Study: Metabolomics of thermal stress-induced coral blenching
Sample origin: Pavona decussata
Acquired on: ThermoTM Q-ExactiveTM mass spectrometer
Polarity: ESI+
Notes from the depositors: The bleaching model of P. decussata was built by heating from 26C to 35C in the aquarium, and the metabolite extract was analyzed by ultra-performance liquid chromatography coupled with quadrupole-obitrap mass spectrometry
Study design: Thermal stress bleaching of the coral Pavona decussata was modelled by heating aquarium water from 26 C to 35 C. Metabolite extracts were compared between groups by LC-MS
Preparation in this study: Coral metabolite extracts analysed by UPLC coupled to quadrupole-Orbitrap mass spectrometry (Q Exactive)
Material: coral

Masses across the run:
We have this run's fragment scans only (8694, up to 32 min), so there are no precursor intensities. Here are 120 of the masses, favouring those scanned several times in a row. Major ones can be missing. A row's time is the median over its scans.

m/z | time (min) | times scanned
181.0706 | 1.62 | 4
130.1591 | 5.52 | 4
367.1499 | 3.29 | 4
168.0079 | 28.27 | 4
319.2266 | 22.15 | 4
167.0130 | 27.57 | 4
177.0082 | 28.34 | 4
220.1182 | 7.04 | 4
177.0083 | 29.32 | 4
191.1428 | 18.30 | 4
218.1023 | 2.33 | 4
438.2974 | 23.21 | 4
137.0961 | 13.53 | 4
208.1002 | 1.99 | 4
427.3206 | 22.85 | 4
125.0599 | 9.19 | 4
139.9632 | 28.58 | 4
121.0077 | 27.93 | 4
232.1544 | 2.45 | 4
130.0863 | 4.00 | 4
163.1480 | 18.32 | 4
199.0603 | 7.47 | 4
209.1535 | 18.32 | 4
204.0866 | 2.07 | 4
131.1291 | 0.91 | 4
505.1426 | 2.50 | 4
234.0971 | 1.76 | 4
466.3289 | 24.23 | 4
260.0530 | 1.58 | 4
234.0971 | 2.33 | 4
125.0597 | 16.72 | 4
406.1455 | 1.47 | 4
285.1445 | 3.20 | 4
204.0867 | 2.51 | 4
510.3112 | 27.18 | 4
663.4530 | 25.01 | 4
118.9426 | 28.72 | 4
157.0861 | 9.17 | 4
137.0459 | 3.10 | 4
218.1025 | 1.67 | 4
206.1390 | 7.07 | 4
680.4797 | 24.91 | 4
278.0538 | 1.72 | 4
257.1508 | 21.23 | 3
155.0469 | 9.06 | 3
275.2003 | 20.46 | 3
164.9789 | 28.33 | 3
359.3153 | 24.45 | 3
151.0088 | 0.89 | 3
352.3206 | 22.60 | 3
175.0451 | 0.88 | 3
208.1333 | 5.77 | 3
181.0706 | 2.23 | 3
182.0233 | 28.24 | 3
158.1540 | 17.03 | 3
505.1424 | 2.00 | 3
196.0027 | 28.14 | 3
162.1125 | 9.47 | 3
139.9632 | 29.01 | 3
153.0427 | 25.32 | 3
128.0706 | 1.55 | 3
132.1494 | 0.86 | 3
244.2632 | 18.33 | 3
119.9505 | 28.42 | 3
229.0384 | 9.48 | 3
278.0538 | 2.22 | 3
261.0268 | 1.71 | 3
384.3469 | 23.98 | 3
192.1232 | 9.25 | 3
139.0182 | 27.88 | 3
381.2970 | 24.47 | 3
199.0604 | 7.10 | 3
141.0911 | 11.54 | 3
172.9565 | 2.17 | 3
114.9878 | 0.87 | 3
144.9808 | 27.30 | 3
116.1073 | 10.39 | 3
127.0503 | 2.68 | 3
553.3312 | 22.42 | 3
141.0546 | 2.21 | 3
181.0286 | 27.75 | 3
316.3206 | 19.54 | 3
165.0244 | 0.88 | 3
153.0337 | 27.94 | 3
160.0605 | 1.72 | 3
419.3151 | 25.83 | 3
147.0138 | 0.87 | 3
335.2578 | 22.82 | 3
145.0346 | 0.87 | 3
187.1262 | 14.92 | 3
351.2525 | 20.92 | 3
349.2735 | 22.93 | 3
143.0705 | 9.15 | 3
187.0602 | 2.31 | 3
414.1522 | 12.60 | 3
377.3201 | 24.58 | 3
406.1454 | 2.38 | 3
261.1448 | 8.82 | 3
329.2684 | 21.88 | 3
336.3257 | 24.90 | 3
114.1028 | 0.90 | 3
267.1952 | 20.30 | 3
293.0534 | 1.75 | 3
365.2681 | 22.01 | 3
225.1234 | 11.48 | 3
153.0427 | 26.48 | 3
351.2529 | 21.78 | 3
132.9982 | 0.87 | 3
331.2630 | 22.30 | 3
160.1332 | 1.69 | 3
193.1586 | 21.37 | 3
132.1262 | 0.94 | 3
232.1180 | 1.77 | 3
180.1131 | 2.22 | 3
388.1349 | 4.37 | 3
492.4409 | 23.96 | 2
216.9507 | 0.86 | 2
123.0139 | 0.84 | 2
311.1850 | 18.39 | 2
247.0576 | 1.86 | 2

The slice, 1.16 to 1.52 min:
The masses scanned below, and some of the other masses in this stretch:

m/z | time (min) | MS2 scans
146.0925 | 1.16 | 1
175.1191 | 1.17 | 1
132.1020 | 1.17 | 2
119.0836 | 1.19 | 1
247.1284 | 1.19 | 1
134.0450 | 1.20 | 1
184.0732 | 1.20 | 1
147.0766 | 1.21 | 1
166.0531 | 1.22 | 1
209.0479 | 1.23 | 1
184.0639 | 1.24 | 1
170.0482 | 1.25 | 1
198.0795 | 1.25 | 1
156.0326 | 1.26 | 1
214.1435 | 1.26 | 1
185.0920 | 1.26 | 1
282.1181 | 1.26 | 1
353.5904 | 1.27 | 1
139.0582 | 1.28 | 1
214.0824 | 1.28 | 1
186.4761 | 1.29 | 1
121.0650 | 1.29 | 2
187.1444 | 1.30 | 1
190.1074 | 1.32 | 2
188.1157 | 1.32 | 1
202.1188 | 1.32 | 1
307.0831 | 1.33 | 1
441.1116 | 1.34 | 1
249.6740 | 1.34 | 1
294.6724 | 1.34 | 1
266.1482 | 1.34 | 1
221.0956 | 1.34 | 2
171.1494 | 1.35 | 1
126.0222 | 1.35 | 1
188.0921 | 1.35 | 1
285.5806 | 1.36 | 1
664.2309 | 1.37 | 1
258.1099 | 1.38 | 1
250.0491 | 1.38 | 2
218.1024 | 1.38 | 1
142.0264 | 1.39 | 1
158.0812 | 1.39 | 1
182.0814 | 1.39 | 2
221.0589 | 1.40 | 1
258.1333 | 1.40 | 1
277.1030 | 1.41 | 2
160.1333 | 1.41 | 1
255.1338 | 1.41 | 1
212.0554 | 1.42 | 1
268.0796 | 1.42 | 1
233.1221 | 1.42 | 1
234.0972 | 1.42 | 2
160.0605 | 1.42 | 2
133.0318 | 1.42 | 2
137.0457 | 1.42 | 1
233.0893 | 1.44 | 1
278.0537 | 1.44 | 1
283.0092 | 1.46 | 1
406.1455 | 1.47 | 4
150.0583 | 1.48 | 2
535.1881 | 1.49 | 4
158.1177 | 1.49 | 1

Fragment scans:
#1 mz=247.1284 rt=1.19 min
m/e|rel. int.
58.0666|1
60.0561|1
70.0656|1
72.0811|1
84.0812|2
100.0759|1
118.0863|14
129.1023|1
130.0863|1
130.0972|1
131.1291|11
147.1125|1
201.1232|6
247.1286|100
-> Ion C10H19N2O5+, likely [M+H]+ of C10H18N2O5; structure open.
Structure candidates for C10H18N2O5 [M+H]+, most likely first: gamma-glutamylvaline, CC(C)C(NC(=O)CCC(N)C(=O)O)C(=O)O: 20%; 2-amino-5-[[(1S)-1-carboxybutyl]amino]-5-oxopentanoic acid, CCCC(NC(=O)CCC(N)C(=O)O)C(=O)O: 15%; something else: 65%
Annotated peaks: 70.0656: C4H8N+ loss of C6H11NO5; 72.0811: C4H10N+ loss of C6H9NO5; 84.0812: C5H10N+ loss of C5H9NO5; 100.0759: C5H10NO+ loss of C5H9NO4; 118.0863: C5H12NO2+ loss of C5H7NO3; 129.1023: C6H13N2O+ loss of C4H6O4; 130.0863: C6H12NO2+ loss of C4H7NO3; 147.1125: C6H15N2O2+ loss of C4H4O3; 201.1232: C9H17N2O3+ loss of CH2O2; 247.1286: C10H19N2O5+ precursor

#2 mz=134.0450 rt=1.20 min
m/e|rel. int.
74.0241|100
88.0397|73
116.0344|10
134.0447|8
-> Best structure, with high confidence: Aspartic acid, NC(CC(=O)O)C(=O)O (C4H7NO4, [M+H]+). Class: Carboxylic acids and derivatives.
Structure candidates for C4H7NO4 [M+H]+, most likely first: Aspartic acid, NC(CC(=O)O)C(=O)O: 97%; something else: 3%
Annotated peaks: 74.0241: C2H4NO2+ loss of C2H4O2; 88.0397: C3H6NO2+ loss of CH2O2; 116.0344: C4H6NO3+ loss of H2O; 134.0447: C4H8NO4+ precursor

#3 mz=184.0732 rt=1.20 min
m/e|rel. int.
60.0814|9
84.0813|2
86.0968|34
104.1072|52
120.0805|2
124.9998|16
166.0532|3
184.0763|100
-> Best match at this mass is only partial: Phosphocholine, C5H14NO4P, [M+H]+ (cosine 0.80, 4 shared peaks). Formula candidates: C5H15NO4P+ 0.75. Assuming C5H15NO4P+: peaks explained: 124.9998 C2H6O4P+, 104.1072 C5H14NO+, 86.0968 C5H12N+, 84.0813 C5H10N+, 60.0814 C3H10N+. Mass differences fit C3H9N to 124.9998, HPO3 to 104.1072, H3PO4 to 86.0968.

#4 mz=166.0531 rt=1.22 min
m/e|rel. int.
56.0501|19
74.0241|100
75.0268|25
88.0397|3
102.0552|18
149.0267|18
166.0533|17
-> Neutral formula C5H11NO3S ([M+H]+); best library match Methionine sulfoxide, SMILES C(=O)(O)C(N)CCS(C)=O.
Annotated peaks: 56.0501: C3H6N+ loss of C2H6O3S; 74.0241: C2H4NO2+ loss of C3H8OS; 102.0552: C4H8NO2+ (*CCC(N)C(=O)O); 149.0267: C5H9O3S+ loss of NH3; 166.0533: C5H12NO3S+ precursor

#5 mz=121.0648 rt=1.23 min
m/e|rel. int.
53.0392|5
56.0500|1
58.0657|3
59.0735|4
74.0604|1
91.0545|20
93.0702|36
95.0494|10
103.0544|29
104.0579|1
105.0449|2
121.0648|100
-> The ion is C8H9O+.
Annotated peaks: 53.0392: C4H5+ loss of C4H4O; 91.0545: C7H7+ loss of CH2O; 93.0702: C7H9+ loss of CO; 95.0494: C6H7O+ loss of C2H2; 103.0544: C8H7+ loss of H2O; 121.0648: C8H9O+ precursor

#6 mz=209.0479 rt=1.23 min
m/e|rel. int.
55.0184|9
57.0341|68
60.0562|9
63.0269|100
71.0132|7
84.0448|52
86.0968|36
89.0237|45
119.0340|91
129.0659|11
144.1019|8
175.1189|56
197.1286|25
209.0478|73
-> Low-mass fragments fit 129.0659 C5H9N2O2+, 119.0340 C4H7O4+, 89.0237 C3H5O3+, 71.0132 C3H3O2+, 57.0341 C3H5O+, 55.0184 C3H3O+.

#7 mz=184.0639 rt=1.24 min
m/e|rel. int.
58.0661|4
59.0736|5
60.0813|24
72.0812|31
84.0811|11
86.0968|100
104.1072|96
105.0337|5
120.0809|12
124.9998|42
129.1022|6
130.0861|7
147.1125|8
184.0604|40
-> [M+H]+ of C5H13NO4S, probably choline sulfate, C[N+](C)(C)CCOS(=O)(=O)[O-].
Structure candidates for C5H13NO4S [M+H]+, most likely first: choline sulfate, C[N+](C)(C)CCOS(=O)(=O)[O-]: 71%; something else: 29%
Annotated peaks: 58.0661: C3H8N+ dimethyliminium; 60.0813: C3H10N+ protonated trimethylamine; 72.0812: C4H10N+ loss of CH4O4S; 84.0811: C5H10N+; 86.0968: C5H12N+ loss of H2O4S; 104.1072: C5H14NO+ choline

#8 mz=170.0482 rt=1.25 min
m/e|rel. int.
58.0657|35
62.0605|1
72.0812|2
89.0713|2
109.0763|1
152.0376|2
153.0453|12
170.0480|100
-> Tentative composition C4H12NO4S+. This scan alone may not settle the call.
Annotated peaks: 58.0657: C3H8N+ loss of CH4O4S; 62.0605: C2H8NO+ loss of C2H4O3S; 72.0812: C4H10N+ loss of H2O4S; 152.0376: C4H10NO3S+ loss of H2O; 170.0480: C4H12NO4S+ precursor

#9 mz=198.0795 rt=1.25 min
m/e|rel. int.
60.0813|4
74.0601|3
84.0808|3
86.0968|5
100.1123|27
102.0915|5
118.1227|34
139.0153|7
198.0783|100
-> Tentative composition C6H16NO4S+. This spectrum alone may not be enough to confirm it.
Annotated peaks: 60.0813: C3H10N+ loss of C3H6O4S; 74.0601: C3H8NO+ loss of C3H8O3S; 84.0808: C5H10N+; 86.0968: C5H12N+ loss of CH4O4S; 100.1123: C6H14N+ loss of H2O4S; 102.0915: C5H12NO+ loss of CH4O3S; 118.1227: C6H16NO+ loss of SO3; 198.0783: C6H16NO4S+ precursor

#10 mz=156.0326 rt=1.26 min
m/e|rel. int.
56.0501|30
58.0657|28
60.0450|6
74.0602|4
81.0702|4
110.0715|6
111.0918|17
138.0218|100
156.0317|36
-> Neutral formula C3H9NO4S ([M+H]+); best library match Cysteinolic acid, SMILES O=S(=O)(O)CC(N)CO.
Annotated peaks: 56.0501: C3H6N+; 58.0657: C3H8N+ loss of H2O4S; 60.0450: C2H6NO+ loss of CH4O3S; 74.0602: C3H8NO+ loss of H2O3S; 138.0218: C3H8NO3S+ loss of H2O; 156.0317: C3H10NO4S+ precursor

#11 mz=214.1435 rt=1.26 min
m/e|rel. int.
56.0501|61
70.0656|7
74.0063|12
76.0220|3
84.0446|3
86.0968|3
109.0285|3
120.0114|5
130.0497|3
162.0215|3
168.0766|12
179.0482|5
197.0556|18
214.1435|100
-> Tentative composition C11H20NO3+.
Annotated peaks: 56.0501: C3H6N+ loss of C8H14O3; 70.0656: C4H8N+ loss of C7H12O3; 84.0446: C4H6NO+ loss of C7H14O2; 86.0968: C5H12N+ loss of C6H8O3; 109.0285: C6H5O2+; 130.0497: C5H8NO3+ loss of C6H12; 214.1435: C11H20NO3+ precursor

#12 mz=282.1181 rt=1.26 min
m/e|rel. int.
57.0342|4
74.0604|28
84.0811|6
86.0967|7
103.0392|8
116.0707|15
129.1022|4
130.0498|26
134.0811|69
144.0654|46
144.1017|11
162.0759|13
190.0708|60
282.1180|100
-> Tentative composition C10H20NO8+.
Annotated peaks: 57.0342: C3H5O+; 74.0604: C3H8NO+; 84.0811: C5H10N+ loss of C5H10O8; 86.0967: C5H12N+ loss of C5H8O8; 103.0392: C4H7O3+ loss of C6H13NO5; 116.0707: C5H10NO2+ loss of C5H10O6; 130.0498: C5H8NO3+ loss of C5H12O5; 134.0811: C5H12NO3+ loss of C5H8O5; 144.0654: C6H10NO3+ loss of C4H10O5; 144.1017: C7H14NO2+ loss of C3H6O6; 162.0759: C6H12NO4+ loss of C4H8O4; 190.0708: C7H12NO5+ loss of C3H8O3; 282.1180: C10H20NO8+ precursor

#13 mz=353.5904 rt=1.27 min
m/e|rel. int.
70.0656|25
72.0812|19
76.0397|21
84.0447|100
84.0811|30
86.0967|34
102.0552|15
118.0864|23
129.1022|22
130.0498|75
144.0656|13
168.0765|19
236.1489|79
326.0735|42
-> Low-mass fragments fit 144.0656 C6H10NO3+, 130.0498 C5H8NO3+, 129.1022 C6H13N2O+, 118.0864 C5H12NO2+, 102.0552 C4H8NO2+, 86.0967 C5H12N+, 84.0811 C5H10N+, 84.0447 C4H6NO+, 76.0397 C2H6NO2+, 72.0812 C4H10N+, 70.0656 C4H8N+.

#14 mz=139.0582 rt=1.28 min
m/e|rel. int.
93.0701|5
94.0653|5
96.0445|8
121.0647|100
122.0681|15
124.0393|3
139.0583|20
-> Low-mass fragments fit 93.0701 C7H9+.

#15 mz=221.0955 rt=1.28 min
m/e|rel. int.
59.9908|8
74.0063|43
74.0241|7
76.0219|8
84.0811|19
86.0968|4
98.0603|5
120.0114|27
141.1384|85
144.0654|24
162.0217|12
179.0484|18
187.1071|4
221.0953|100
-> Tentative composition C8H17N2O3S+.
Annotated peaks: 59.9908: CH2NS+ loss of C7H15NO3; 74.0063: C2H4NS+ loss of C6H13NO3; 74.0241: C2H4NO2+ loss of C6H13NOS; 76.0219: C2H6NS+ loss of C6H11NO3; 84.0811: C5H10N+ loss of C3H7NO3S; 86.0968: C5H12N+ loss of C3H5NO3S; 98.0603: C5H8NO+ loss of C3H9NO2S; 120.0114: C3H6NO2S+ loss of C5H11NO; 141.1384: C8H17N2+ loss of SO3; 144.0654: C6H10NO3+ loss of C2H7NS; 162.0217: C5H8NO3S+ loss of C3H9N; 179.0484: C5H11N2O3S+ loss of C3H6; 187.1071: C8H15N2O3+ loss of H2S; 221.0953: C8H17N2O3S+ precursor

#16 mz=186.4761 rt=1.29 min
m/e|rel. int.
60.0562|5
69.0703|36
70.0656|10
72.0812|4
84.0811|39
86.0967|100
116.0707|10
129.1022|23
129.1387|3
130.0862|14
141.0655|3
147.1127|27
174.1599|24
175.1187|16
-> Not annotated.

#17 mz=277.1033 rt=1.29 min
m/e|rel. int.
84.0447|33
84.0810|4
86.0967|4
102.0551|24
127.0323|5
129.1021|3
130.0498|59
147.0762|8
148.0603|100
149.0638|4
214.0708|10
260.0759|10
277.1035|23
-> [M+H]+ of .gamma.-Glutamyl-L-glutamic Acid (C10H16N2O7); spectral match. NC(CCC(=O)NC(CCC(=O)O)C(=O)O)C(=O)O.
Annotated peaks: 84.0447: C4H6NO+ loss of C6H11NO6; 84.0810: C5H10N+ loss of C5H7NO7; 102.0551: C4H8NO2+ (*CCC(N)C(=O)O); 130.0498: C5H8NO3+ (*C(=O)CCC(N)C(=O)O); 147.0762: C5H11N2O3+ (*NC(=O)CCC(N)C(=O)O); 148.0603: C5H10NO4+ (*NC(CCC(=O)O)C(=O)O); 214.0708: C9H12NO5+ loss of CH5NO2; 277.1035: C10H17N2O7+ precursor

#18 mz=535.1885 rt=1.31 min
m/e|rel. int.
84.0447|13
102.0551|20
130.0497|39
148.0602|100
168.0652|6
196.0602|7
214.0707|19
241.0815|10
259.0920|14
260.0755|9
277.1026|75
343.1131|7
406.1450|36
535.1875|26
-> Ion C20H31N4O13+, likely [M+H]+ of C20H30N4O13; structure open.
Structure candidates for C20H30N4O13 [M+H]+, most likely first: NC(CCC(=O)NC(CCC(=O)NC(CCC(=O)NC(CCC(=O)O)C(=O)O)C(=O)O)C(=O)O)C(=O)O (in silico): 15%; NC(CCC(=O)NC(CCC(=O)NC(CCC(=O)O)C(=O)NC(CCC(=O)O)C(=O)O)C(=O)O)C(=O)O: 14%; NC(CCC(=O)NC(CCC(=O)O)C(=O)NC(CCC(=O)NC(CCC(=O)O)C(=O)O)C(=O)O)C(=O)O: 10%; something else: 61%
Annotated peaks: 84.0447: C4H6NO+; 102.0551: C4H8NO2+; 130.0497: C5H8NO3+; 148.0602: C5H10NO4+; 168.0652: C8H10NO3+; 196.0602: C9H10NO4+; 214.0707: C9H12NO5+; 241.0815: C10H13N2O5+; 259.0920: C10H15N2O6+; 277.1026: C10H17N2O7+; 343.1131: C14H19N2O8+ loss of C6H12N2O5; 406.1450: C15H24N3O10+ loss of C5H7NO3; 535.1875: C20H31N4O13+ precursor

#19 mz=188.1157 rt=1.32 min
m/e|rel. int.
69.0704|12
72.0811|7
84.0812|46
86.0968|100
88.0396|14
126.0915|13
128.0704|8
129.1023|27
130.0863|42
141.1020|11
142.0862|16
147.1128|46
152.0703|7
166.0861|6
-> Low-mass fragments fit 147.1128 C6H15N2O2+, 142.0862 C7H12NO2+, 130.0863 C6H12NO2+, 129.1023 C6H13N2O+, 126.0915 C7H12NO+, 86.0968 C5H12N+, 84.0812 C5H10N+, 72.0811 C4H10N+, 69.0704 C5H9+.

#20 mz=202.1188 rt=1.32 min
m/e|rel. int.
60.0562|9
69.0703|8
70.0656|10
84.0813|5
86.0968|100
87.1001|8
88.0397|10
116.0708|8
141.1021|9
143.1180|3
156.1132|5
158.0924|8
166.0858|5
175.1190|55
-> Tentative composition C8H16N3O3+. Another ion of the same compound would help confirm this.
Annotated peaks: 69.0703: C5H9+ loss of C3H7N3O3; 70.0656: C4H8N+ loss of C4H8N2O3; 84.0813: C5H10N+ loss of C3H6N2O3; 86.0968: C5H12N+ loss of C3H4N2O3; 88.0397: C3H6NO2+ loss of C5H10N2O; 116.0708: C5H10NO2+ loss of C3H6N2O; 141.1021: C7H13N2O+ loss of CH3NO2; 156.1132: C7H14N3O+ loss of CH2O2; 158.0924: C6H12N3O2+ loss of C2H4O

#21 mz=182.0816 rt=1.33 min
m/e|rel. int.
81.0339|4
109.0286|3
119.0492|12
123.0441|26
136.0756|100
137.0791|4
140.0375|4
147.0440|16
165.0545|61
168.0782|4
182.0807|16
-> Putatively Tyrosine (C9H11NO3, [M+H]+): NC(Cc1ccc(O)cc1)C(=O)O.
Annotated peaks: 119.0492: C8H7O+ loss of CH5NO2; 123.0441: C7H7O2+ loss of C2H5NO; 136.0756: C8H10NO+ loss of CH2O2; 147.0440: C9H7O2+ loss of H2O + NH3; 165.0545: C9H9O3+ loss of NH3; 182.0807: C9H12NO3+ precursor

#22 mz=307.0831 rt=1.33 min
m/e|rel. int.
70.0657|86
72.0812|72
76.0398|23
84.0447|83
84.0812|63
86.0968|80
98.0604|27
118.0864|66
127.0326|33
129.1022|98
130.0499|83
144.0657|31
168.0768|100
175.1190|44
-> Low-mass fragments fit 168.0768 C7H10N3O2+, 98.0604 C5H8NO+, 86.0968 C5H12N+, 84.0812 C5H10N+, 84.0447 C4H6NO+, 76.0398 C2H6NO2+, 72.0812 C4H10N+, 70.0657 C4H8N+.

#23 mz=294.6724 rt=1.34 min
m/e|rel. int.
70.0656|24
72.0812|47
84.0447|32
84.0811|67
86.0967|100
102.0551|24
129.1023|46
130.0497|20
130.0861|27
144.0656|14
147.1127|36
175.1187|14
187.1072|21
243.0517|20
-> Low-mass fragments fit 86.0967 C5H12N+, 84.0811 C5H10N+, 84.0447 C4H6NO+, 72.0812 C4H10N+, 70.0656 C4H8N+.

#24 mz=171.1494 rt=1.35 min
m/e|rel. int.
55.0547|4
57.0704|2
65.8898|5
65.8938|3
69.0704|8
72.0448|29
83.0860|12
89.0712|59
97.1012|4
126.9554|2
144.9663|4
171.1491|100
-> Ion C9H19N2O+, likely [M+H]+ of C9H18N2O; structure open.
Structure candidates for C9H18N2O [M+H]+, most likely first: 3-Cyclohexyl-1,1-dimethylurea, CN(C)C(=O)NC1CCCCC1: 49%; something else: 51%
Annotated peaks: 55.0547: C4H7+ loss of C5H12N2O; 69.0704: C5H9+ loss of C4H10N2O; 72.0448: C3H6NO+ loss of C6H13N; 83.0860: C6H11+ loss of C3H8N2O; 89.0712: C3H9N2O+ loss of C6H10; 97.1012: C7H13+ loss of C2H6N2O; 171.1491: C9H19N2O+ precursor

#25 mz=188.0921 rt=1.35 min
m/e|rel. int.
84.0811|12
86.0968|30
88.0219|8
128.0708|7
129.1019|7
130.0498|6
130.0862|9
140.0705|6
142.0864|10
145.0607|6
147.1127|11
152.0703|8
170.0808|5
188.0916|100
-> The ion is C8H14NO4+. Possibly formed in the source.
Annotated peaks: 84.0811: C5H10N+ loss of C3H4O4; 86.0968: C5H12N+ loss of C3H2O4; 128.0708: C6H10NO2+ loss of C2H4O2; 130.0498: C5H8NO3+ loss of C3H6O; 130.0862: C6H12NO2+ loss of C2H2O2; 140.0705: C7H10NO2+ loss of CH4O2; 142.0864: C7H12NO2+ loss of CH2O2; 152.0703: C8H10NO2+ loss of 2 H2O; 170.0808: C8H12NO3+ loss of H2O; 188.0916: C8H14NO4+ precursor

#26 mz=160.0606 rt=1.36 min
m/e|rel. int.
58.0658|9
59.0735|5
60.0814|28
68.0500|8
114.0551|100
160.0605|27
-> Ion C6H10NO4+, likely [M+H]+ of C6H9NO4; structure open. Class: Carboxylic acids and derivatives.
Structure candidates for C6H9NO4 [M+H]+, most likely first: O=C(O)C1CCC(C(=O)O)N1: 35%; CC1(C(=O)O)CC(C(=O)O)N1 (in silico): 7%; something else: 58%
Annotated peaks: 58.0658: C3H8N+ loss of C3H2O4; 60.0814: C3H10N+ loss of C3O4; 68.0500: C4H6N+ loss of C2H4O4; 114.0551: C5H8NO2+ loss of CH2O2; 160.0605: C6H10NO4+ precursor

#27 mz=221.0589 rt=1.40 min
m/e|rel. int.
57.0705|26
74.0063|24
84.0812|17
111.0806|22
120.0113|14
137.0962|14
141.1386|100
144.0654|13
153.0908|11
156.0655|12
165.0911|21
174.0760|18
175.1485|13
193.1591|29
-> Low-mass fragments fit 156.0655 C7H10NO3+, 144.0654 C6H10NO3+, 137.0962 C9H13O+, 111.0806 C7H11O+, 84.0812 C5H10N+, 57.0705 C4H9+.

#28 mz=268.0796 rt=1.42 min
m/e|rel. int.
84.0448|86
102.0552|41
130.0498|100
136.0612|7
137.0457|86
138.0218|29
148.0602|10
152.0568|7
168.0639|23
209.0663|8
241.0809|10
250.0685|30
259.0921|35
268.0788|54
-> Mass differences fit H2O to 250.0685. Low-mass fragments fit 137.0457 C5H5N4O+, 130.0498 C5H8NO3+, 102.0552 C4H8NO2+, 84.0448 C4H6NO+.

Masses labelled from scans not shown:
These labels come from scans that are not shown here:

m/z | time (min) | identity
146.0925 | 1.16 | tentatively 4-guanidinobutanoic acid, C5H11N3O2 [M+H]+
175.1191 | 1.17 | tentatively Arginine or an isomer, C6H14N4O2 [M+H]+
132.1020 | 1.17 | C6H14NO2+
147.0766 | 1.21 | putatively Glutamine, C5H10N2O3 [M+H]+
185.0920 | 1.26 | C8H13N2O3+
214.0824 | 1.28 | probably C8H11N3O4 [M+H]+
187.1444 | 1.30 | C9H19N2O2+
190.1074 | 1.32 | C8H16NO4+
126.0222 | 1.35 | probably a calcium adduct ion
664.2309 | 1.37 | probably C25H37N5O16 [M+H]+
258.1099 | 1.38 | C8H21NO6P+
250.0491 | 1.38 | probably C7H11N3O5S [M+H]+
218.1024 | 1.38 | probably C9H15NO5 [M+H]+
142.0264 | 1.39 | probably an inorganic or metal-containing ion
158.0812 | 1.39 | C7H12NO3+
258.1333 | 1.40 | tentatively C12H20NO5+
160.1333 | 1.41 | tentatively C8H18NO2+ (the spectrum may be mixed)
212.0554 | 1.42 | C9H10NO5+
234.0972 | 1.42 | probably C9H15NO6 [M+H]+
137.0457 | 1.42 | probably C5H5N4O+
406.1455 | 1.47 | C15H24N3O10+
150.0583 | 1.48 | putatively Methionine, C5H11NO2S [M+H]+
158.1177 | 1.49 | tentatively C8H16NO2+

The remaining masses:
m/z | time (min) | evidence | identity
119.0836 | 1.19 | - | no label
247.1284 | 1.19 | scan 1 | probably C10H18N2O5 [M+H]+
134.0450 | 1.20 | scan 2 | Aspartic acid, C4H7NO4 [M+H]+
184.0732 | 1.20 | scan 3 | no label
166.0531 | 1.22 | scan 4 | putatively Methionine sulfoxide, C5H11NO3S [M+H]+
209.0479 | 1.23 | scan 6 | no label
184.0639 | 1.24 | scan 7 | likely choline sulfate, C5H13NO4S [M+H]+
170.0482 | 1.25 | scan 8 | tentatively C4H12NO4S+
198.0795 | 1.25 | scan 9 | tentatively C6H16NO4S+
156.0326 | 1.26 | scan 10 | putatively Cysteinolic acid, C3H9NO4S [M+H]+
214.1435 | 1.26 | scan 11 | tentatively C11H20NO3+
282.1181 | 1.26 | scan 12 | tentatively C10H20NO8+
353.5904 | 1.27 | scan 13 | no label
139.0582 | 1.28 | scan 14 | no label
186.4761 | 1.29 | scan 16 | no label
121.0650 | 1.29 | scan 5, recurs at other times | C8H9O+ (perhaps background, or a peak's tail)
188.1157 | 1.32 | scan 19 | no label
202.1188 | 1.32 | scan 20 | tentatively C8H16N3O3+
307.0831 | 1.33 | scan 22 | no label
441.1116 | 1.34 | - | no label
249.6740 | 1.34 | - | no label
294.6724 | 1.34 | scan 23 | no label
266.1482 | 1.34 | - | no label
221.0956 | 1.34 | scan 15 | tentatively C8H17N2O3S+
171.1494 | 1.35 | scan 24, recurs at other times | probably C9H18N2O [M+H]+ (perhaps background, or a peak's tail)
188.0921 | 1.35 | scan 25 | C8H14NO4+
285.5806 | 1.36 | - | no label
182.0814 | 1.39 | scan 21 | putatively Tyrosine, C9H11NO3 [M+H]+
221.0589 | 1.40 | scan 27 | no label
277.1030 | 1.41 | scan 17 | putatively .gamma.-Glutamyl-L-glutamic Acid, C10H16N2O7 [M+H]+
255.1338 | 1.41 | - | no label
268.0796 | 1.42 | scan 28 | no label
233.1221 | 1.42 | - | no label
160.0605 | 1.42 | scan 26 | probably C6H9NO4 [M+H]+
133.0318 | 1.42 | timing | probably [M+H-NH3]+ of the molecule that gives 150.0583 (putatively Methionine)
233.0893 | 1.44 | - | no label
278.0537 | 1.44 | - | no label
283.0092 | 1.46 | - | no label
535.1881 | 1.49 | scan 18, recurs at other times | probably C20H30N4O13 [M+H]+ (perhaps background, or a peak's tail)

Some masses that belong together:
- At 1.48 min, 2 masses probably come from one molecule, putatively Methionine (C5H11NO2S): 150.0583 [M+H]+ and 133.0318 [M+H-NH3]+.